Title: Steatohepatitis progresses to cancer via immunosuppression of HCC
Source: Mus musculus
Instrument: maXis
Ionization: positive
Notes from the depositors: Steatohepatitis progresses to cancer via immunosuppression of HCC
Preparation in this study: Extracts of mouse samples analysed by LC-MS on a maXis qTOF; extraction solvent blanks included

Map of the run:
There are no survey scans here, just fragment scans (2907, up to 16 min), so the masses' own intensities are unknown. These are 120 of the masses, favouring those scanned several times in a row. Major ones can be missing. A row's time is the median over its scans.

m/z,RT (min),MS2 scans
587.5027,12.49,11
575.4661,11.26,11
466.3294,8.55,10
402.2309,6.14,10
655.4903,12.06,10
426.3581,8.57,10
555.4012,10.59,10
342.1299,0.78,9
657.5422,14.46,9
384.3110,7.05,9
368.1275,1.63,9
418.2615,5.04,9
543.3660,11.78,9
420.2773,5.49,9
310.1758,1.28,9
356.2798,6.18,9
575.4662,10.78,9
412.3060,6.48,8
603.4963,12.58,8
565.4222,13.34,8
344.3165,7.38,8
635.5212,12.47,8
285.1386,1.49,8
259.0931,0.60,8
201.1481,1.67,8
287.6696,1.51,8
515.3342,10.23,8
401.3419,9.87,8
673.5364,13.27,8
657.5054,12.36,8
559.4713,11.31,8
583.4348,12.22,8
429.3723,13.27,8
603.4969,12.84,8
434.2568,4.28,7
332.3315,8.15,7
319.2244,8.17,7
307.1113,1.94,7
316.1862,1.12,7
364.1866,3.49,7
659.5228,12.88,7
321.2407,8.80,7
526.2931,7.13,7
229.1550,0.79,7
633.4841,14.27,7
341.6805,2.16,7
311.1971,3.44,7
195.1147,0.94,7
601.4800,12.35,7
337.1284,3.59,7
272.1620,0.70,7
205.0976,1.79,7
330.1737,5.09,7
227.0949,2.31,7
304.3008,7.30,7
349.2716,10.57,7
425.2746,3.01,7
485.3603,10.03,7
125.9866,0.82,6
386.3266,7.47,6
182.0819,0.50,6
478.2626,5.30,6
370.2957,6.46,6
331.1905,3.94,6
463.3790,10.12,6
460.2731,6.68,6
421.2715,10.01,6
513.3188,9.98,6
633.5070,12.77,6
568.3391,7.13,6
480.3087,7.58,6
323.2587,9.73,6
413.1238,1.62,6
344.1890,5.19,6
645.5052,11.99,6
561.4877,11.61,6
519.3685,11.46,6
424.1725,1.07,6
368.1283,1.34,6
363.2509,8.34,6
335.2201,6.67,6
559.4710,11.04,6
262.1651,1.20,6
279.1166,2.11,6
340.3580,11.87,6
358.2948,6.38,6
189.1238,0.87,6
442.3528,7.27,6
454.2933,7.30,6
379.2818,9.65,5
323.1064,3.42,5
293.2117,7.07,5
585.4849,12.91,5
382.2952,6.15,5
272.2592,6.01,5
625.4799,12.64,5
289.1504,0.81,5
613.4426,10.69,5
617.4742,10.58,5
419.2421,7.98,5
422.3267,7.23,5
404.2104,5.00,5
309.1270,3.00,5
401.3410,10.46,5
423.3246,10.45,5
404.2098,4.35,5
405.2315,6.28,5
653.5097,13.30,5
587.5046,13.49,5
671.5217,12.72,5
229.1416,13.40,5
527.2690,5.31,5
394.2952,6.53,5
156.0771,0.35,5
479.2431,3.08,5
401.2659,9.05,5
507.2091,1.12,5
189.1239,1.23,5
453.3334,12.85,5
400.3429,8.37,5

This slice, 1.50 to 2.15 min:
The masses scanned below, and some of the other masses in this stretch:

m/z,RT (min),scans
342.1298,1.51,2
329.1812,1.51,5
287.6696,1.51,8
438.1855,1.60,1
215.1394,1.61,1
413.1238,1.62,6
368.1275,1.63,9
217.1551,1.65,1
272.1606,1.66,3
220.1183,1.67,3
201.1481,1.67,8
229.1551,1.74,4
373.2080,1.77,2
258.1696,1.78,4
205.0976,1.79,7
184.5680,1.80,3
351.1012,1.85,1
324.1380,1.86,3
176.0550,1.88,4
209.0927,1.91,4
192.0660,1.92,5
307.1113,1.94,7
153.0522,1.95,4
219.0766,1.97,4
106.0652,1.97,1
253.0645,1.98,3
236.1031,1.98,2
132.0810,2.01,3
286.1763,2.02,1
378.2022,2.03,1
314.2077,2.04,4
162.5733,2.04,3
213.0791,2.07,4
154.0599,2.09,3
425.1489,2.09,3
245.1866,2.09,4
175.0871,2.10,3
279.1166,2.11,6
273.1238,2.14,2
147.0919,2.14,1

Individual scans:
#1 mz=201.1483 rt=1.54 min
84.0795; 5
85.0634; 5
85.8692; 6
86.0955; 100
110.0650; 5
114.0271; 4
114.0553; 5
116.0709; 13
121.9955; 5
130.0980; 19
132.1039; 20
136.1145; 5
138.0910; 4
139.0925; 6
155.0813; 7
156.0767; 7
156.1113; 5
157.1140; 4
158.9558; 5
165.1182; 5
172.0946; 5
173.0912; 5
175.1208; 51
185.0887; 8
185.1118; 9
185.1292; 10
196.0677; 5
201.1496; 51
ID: No formula scored well. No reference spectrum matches.

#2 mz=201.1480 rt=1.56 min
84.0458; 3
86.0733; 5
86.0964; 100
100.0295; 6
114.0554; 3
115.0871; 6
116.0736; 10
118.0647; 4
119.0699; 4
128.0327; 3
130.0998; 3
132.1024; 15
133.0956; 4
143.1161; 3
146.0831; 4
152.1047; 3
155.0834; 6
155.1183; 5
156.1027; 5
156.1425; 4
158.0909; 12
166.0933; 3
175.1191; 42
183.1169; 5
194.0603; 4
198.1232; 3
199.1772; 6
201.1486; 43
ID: No formula scored well. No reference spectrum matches.

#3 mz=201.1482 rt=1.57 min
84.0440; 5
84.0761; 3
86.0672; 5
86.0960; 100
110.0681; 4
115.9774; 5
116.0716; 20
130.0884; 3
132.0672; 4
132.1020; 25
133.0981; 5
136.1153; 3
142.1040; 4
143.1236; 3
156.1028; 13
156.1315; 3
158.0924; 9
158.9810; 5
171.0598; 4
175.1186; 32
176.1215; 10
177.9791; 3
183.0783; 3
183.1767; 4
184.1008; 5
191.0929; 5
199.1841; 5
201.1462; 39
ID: No formula scored well. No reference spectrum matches.

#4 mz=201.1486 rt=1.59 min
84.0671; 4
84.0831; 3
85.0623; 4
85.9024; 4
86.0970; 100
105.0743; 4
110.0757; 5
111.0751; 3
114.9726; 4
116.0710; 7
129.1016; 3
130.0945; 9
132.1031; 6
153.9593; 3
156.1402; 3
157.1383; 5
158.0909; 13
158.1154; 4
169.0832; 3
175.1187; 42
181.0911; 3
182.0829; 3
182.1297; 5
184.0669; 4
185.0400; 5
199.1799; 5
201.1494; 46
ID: Small ions: 132.1031 C6H14NO2+. No formula scored well. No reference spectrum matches.

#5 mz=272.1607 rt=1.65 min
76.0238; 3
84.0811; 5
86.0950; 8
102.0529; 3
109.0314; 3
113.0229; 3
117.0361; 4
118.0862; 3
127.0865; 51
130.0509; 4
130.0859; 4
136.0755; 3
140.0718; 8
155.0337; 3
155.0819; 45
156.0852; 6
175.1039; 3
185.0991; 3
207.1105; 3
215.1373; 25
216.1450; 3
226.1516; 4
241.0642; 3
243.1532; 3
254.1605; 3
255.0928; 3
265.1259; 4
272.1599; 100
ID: [M+H]+ of C12H21N3O4; a weak lead is Gly-Pro-Val, CC(C)C(NC(=O)C1CCCN1C(=O)CN)C(=O)O or something close to it. (p = 0.56).
Annotated peaks: 272.1599 precursor | 215.1373 C10H19N2O3+ (loss of C2H3NO) | 207.1105 C11H15N2O2+ | 155.0819 C7H11N2O2+ (loss of C5H11NO2) | 155.0337 C7H7O4+ (loss of C5H15N3) | 140.0718 C7H10NO2+ (loss of C5H12N2O2) | 136.0755 C8H10NO+ (loss of C4H12N2O3) | 130.0859 C6H12NO2+ (loss of C6H10N2O2) | 130.0509 C5H8NO3+ (loss of C7H14N2O) | 127.0865 C6H11N2O+ (loss of C6H11NO3) | 118.0862 C5H12NO2+ (loss of C7H10N2O2) | 113.0229 C5H5O3+ (loss of C7H17N3O) | 86.0950 C5H12N+ (loss of C7H10N2O4) | 84.0811 C5H10N+ (loss of C7H12N2O4)

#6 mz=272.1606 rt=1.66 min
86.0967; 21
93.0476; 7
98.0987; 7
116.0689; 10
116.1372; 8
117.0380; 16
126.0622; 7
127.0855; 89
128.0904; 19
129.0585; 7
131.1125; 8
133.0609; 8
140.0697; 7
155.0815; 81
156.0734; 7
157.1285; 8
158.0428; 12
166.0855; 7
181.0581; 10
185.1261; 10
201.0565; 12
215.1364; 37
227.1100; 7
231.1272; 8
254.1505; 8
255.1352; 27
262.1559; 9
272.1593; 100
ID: Ion C12H22N3O4+, likely [M+H]+ of C12H21N3O4; structure open. (p = 0.84).
Chance of each structure for C12H21N3O4 [M+H]+: Gly-Pro-Val, CC(C)C(NC(=O)C1CCCN1C(=O)CN)C(=O)O, p=8% | CC(C)C1OC(=O)C(CCN)N(C)C(=O)CNC1=O (in silico), p=3% | something else, p=89%
Annotated peaks: 272.1593 precursor | 255.1352 C12H19N2O4+ (loss of NH3) | 254.1505 C12H20N3O3+ (loss of H2O) | 166.0855 C9H12NO2+ (loss of C3H10N2O2) | 155.0815 C7H11N2O2+ (loss of C5H11NO2) | 140.0697 C7H10NO2+ (loss of C5H12N2O2) | 133.0609 C4H9N2O3+ (loss of C8H13NO) | 127.0855 C6H11N2O+ (loss of C6H11NO3) | 116.0689 C5H10NO2+ (loss of C7H12N2O2) | 86.0967 C5H12N+ (loss of C7H10N2O4)

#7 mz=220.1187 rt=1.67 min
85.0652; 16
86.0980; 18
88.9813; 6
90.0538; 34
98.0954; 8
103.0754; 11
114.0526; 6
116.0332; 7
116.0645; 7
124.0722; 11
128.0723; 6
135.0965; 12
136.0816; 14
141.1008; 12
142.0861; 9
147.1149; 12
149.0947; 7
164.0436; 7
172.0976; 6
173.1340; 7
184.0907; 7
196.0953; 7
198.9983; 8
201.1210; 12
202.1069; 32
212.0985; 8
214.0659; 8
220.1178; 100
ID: [M+H]+ of C9H17NO5; best candidate, uncertain: pantothenic acid, CC(C)(CO)C(O)C(=O)NCCC(=O)O.

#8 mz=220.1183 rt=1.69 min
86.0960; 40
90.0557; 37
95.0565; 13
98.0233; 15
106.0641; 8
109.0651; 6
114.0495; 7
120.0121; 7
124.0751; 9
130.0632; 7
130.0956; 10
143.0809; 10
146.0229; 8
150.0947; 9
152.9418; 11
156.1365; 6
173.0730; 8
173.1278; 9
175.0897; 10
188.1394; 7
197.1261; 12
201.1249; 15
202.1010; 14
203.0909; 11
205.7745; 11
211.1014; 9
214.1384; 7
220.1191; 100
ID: [M+H]+ of C9H17NO5; best candidate, uncertain: pantothenic acid, CC(C)(CO)C(O)C(=O)NCCC(=O)O.

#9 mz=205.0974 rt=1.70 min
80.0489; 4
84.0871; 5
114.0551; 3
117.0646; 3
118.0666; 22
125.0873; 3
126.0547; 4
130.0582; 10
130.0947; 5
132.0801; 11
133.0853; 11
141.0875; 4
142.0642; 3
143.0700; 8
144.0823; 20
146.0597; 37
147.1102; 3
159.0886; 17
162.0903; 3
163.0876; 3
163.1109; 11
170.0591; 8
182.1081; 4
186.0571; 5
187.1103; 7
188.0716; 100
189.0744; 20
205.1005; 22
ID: Likely Tryptophan, NC(Cc1c[nH]c2ccccc12)C(=O)O (C11H12N2O2, [M+H]+). (p = 0.80). Class: Indoles and derivatives.
Chance of each structure for C11H12N2O2 [M+H]+: Tryptophan, NC(Cc1c[nH]c2ccccc12)C(=O)O, p=80% | something else, p=20%
Annotated peaks: 188.0716 C11H10NO2+ (loss of NH3) | 170.0591 C11H8NO+ (loss of H2O + NH3) | 146.0597 C9H8NO+ (loss of C2H5NO) | 144.0823 C10H10N+ (loss of CH3NO2) | 132.0801 C9H10N+ from *Cc1c[nH]c2ccccc12 | 126.0547 C6H8NO2+ (loss of C5H5N) | 118.0666 C8H8N+ from *c1c[nH]c2ccccc12

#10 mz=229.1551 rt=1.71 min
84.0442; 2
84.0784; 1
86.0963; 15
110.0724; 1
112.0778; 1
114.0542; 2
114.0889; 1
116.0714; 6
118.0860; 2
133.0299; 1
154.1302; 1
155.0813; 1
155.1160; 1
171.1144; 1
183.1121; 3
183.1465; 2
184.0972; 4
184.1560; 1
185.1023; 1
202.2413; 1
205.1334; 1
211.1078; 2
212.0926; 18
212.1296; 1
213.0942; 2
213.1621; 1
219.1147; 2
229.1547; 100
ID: Ion C11H21N2O3+, likely [M+H]+ of C11H20N2O3; structure open. (p = 0.92). Class: Carboxylic acids and derivatives.
Annotated peaks: 229.1547 precursor | 212.1296 C11H18NO3+ (loss of NH3) | 184.0972 C9H14NO3+ (loss of C2H7N) | 183.1121 C9H15N2O2+ (loss of C2H6O) | 118.0860 C5H12NO2+ (loss of C6H9NO) | 116.0714 C5H10NO2+ (loss of C6H11NO) | 114.0542 C5H8NO2+ (loss of C6H13NO) | 86.0963 C5H12N+ (loss of C6H9NO3) | 84.0442 C4H6NO+ (loss of C7H15NO2)

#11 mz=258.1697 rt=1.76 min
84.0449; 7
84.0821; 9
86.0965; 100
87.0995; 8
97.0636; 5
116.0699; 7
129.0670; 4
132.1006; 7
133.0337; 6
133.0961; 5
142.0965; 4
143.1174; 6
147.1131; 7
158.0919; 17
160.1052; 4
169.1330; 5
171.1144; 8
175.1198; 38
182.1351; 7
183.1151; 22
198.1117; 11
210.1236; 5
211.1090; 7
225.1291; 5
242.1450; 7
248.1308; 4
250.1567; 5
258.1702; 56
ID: Small ions: 116.0699 C5H10NO2+, 86.0965 C5H12N+, 84.0821 C5H10N+, 84.0449 C4H6NO+. Tentative formulas, best first: C13H24NO4+ 0.39. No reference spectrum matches.

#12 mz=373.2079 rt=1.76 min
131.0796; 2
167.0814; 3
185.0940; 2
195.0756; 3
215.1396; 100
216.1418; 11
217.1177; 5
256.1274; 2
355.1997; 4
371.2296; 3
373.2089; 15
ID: Ion C16H29N4O6+, likely [M+H]+ of C16H28N4O6; structure open. (p = 0.93). Class: Polypeptides.
Chance of each structure for C16H28N4O6 [M+H]+: CC(N)C(=O)NC(CO)C(=O)N1CCCC1C(=O)NC(C(=O)O)C(C)C (in silico), p=7% | CC(C)C(NC(=O)C1CCCN1C(=O)C(NC(=O)CN)C(C)O)C(=O)O (in silico), p=4% | CC(NC(=O)C(N)CO)C(=O)N1CCCC1C(=O)NC(C(=O)O)C(C)C (in silico), p=4% | something else, p=85%
Annotated peaks: 373.2089 precursor | 355.1997 C16H27N4O5+ (loss of H2O) | 217.1177 C9H17N2O4+ (loss of C7H12N2O2) | 215.1396 C10H19N2O3+ (loss of C6H10N2O3)

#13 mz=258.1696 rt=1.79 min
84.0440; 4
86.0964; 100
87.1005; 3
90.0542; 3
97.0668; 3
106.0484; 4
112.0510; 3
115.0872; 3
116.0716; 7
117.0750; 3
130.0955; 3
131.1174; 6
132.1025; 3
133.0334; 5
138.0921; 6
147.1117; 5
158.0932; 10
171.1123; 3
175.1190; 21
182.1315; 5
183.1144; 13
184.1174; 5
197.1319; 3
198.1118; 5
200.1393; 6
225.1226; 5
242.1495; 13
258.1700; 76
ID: Tentative formulas, best first: C13H24NO4+ 0.53. Assuming C13H24NO4+: peaks explained: 198.1118 C10H16NO3+, 138.0921 C8H12NO+, 116.0716 C5H10NO2+, 86.0964 C5H12N+. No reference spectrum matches.

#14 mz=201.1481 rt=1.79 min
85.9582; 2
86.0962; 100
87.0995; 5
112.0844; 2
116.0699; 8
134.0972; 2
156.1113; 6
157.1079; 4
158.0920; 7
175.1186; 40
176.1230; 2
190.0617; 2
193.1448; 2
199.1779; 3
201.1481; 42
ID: No formula scored well. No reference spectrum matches.

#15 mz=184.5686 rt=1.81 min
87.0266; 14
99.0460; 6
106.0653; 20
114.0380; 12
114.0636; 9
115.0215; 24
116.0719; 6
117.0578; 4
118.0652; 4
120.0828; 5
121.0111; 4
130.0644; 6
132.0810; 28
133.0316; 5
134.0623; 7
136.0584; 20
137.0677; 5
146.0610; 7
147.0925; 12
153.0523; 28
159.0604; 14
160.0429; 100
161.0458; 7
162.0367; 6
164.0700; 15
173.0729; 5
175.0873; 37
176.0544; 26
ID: No formula scored well. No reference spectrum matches.

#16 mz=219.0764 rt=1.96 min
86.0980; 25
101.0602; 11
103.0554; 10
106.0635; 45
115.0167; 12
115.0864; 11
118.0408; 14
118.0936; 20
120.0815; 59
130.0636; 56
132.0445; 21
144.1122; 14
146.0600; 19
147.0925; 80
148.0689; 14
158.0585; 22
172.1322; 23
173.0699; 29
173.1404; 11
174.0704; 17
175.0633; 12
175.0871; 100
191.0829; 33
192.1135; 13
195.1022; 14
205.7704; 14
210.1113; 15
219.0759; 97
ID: Ion C11H11N2O3+, likely [M+H]+ of C11H10N2O3; structure open. (p = 0.87).
Chance of each structure for C11H10N2O3 [M+H]+: 4-(3-methyl-5-oxo-4H-pyrazol-1-yl)benzoic acid, CC1=NN(c2ccc(C(=O)O)cc2)C(=O)C1, p=21% | 4-(5-methyl-3-oxo-1H-pyrazol-2-yl)benzoic acid, Cc1cc(=O)n(-c2ccc(C(=O)O)cc2)[nH]1, p=8% | something else, p=71%
Annotated peaks: 219.0759 precursor | 191.0829 C10H11N2O2+ (loss of CO) | 175.0871 C10H11N2O+ (loss of CO2) | 173.0699 C10H9N2O+ (loss of CH2O2) | 158.0585 C10H8NO+ (loss of CH3NO2) | 147.0925 C9H11N2+ (loss of C2O3) | 146.0600 C9H8NO+ (loss of C2H3NO2) | 132.0445 C8H6NO+ (loss of C3H5NO2) | 130.0636 C9H8N+ (loss of C2H3NO3) | 120.0815 C8H10N+ (loss of C3HNO3) | 106.0635 C7H8N+ (loss of C4H3NO3) | 103.0554 C8H7+ (loss of C3H4N2O3)

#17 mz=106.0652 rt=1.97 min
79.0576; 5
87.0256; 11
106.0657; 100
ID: Best ion formula, uncertain: C7H8N+. Possibly formed in the source.

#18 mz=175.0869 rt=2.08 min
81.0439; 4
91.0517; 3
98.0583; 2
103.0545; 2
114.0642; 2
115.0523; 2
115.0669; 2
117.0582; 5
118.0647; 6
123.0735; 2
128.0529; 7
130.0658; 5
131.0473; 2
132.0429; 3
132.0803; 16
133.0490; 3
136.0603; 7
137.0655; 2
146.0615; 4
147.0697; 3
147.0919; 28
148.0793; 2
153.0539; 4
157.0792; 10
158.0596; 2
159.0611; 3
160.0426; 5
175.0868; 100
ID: The ion is C10H11N2O+. (p = 0.99).
Annotated peaks: 175.0868 precursor | 158.0596 C10H8NO+ (loss of NH3) | 147.0919 C9H11N2+ (loss of CO) | 146.0615 C9H8NO+ (loss of CH3N) | 132.0803 C9H10N+ (loss of HNCO) | 132.0429 C8H6NO+ (loss of C2H5N) | 131.0473 C9H7O+ (loss of CH4N2) | 130.0658 C9H8N+ (loss of CH3NO) | 118.0647 C8H8N+ (loss of C2H3NO) | 103.0545 C8H7+ (loss of C2H4N2O) | 98.0583 C5H8NO+ (loss of C5H3N) | 81.0439 C4H5N2+ (loss of C6H6O)

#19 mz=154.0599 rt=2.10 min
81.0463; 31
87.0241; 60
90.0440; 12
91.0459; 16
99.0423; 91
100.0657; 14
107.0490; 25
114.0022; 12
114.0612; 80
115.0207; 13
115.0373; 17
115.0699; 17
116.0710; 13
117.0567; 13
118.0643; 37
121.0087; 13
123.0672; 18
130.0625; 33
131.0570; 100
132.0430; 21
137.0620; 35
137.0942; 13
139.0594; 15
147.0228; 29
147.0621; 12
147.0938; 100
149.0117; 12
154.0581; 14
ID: Precursor loses CH2O2 + H2O to 90.0440. No formula scored well. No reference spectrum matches.

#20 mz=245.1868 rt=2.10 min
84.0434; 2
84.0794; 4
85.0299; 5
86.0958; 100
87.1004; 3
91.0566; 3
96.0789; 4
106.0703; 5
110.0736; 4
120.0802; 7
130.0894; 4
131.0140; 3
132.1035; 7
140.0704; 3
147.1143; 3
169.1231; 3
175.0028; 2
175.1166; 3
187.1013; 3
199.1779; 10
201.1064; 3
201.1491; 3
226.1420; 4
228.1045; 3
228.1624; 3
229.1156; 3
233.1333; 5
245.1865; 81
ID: [M+H]+ of C12H24N2O3; probably H-Ile-Leu-OH, CCC(C)C(N)C(=O)NC(CC(C)C)C(=O)O or a near isomer. (p = 0.75). Class: Carboxylic acids and derivatives.
Annotated peaks: 245.1865 precursor | 120.0802 C8H10N+ | 86.0958 C5H12N+ (loss of C7H13NO3) | 85.0299 C4H5O2+ (loss of C8H20N2O)

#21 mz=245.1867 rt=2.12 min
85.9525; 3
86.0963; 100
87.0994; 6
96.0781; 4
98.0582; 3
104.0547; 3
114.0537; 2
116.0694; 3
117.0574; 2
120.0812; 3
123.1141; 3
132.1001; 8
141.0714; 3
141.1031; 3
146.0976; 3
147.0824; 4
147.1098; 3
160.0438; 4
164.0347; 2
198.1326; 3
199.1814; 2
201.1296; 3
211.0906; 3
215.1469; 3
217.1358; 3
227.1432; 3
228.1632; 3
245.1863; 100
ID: Ion C12H25N2O3+, likely [M+H]+ of C12H24N2O3; structure open. (p = 0.88). Class: Carboxylic acids and derivatives. A better scan would help confirm this.
Chance of each structure for C12H24N2O3 [M+H]+: Leucylleucine, CC(C)CC(N)C(=O)NC(CC(C)C)C(=O)O, p=10% | H-Leu-Ile-OH, CCC(C)C(NC(=O)C(N)CC(C)C)C(=O)O, p=7% | H-Ile-Leu-OH, CCC(C)C(N)C(=O)NC(CC(C)C)C(=O)O, p=4% | something else, p=79%
Annotated peaks: 245.1863 precursor | 132.1001 C6H14NO2+ (loss of C6H11NO) | 86.0963 C5H12N+ (loss of C7H13NO3)

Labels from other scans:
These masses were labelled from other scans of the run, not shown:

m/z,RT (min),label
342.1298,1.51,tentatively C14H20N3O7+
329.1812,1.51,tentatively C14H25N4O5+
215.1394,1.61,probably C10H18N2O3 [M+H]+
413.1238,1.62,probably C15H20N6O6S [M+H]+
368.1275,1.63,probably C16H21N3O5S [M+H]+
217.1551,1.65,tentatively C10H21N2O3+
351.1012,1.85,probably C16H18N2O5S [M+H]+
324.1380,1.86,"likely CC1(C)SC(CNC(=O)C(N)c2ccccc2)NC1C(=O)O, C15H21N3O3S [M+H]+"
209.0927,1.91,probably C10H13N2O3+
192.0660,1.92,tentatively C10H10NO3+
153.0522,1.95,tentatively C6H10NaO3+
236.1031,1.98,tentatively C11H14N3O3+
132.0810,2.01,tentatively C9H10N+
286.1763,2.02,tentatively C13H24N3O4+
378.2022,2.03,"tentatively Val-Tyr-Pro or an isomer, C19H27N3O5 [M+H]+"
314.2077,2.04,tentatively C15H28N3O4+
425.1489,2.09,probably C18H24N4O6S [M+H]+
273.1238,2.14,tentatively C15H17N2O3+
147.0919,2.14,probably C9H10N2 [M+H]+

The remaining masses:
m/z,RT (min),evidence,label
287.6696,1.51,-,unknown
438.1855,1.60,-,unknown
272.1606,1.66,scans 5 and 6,"tentatively Gly-Pro-Val or an isomer, C12H21N3O4 [M+H]+"
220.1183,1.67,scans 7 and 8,"tentatively pantothenic acid, C9H17NO5 [M+H]+"
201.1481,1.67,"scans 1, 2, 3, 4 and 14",unknown
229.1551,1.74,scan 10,probably C11H20N2O3 [M+H]+
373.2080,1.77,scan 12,probably C16H28N4O6 [M+H]+
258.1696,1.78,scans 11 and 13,unknown
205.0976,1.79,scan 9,"likely Tryptophan, C11H12N2O2 [M+H]+"
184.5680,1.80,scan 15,unknown
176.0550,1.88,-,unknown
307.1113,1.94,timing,probably [M+H-NH3]+ of the molecule that gives 324.1380 (likely CC1(C)SC(CNC(=O)C(N)c2ccccc2)NC1C(=O)O)
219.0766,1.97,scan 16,probably C11H10N2O3 [M+H]+
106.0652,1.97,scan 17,tentatively C7H8N+
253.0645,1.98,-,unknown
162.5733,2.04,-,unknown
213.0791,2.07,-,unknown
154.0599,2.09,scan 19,unknown
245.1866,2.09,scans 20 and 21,"likely H-Ile-Leu-OH or an isomer, C12H24N2O3 [M+H]+"
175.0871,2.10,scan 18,C10H11N2O+
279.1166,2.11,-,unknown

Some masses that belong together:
- At 1.86 min, 2 masses probably come from one molecule, likely CC1(C)SC(CNC(=O)C(N)c2ccccc2)NC1C(=O)O (C15H21N3O3S): 324.1380 [M+H]+ and 307.1113 [M+H-NH3]+.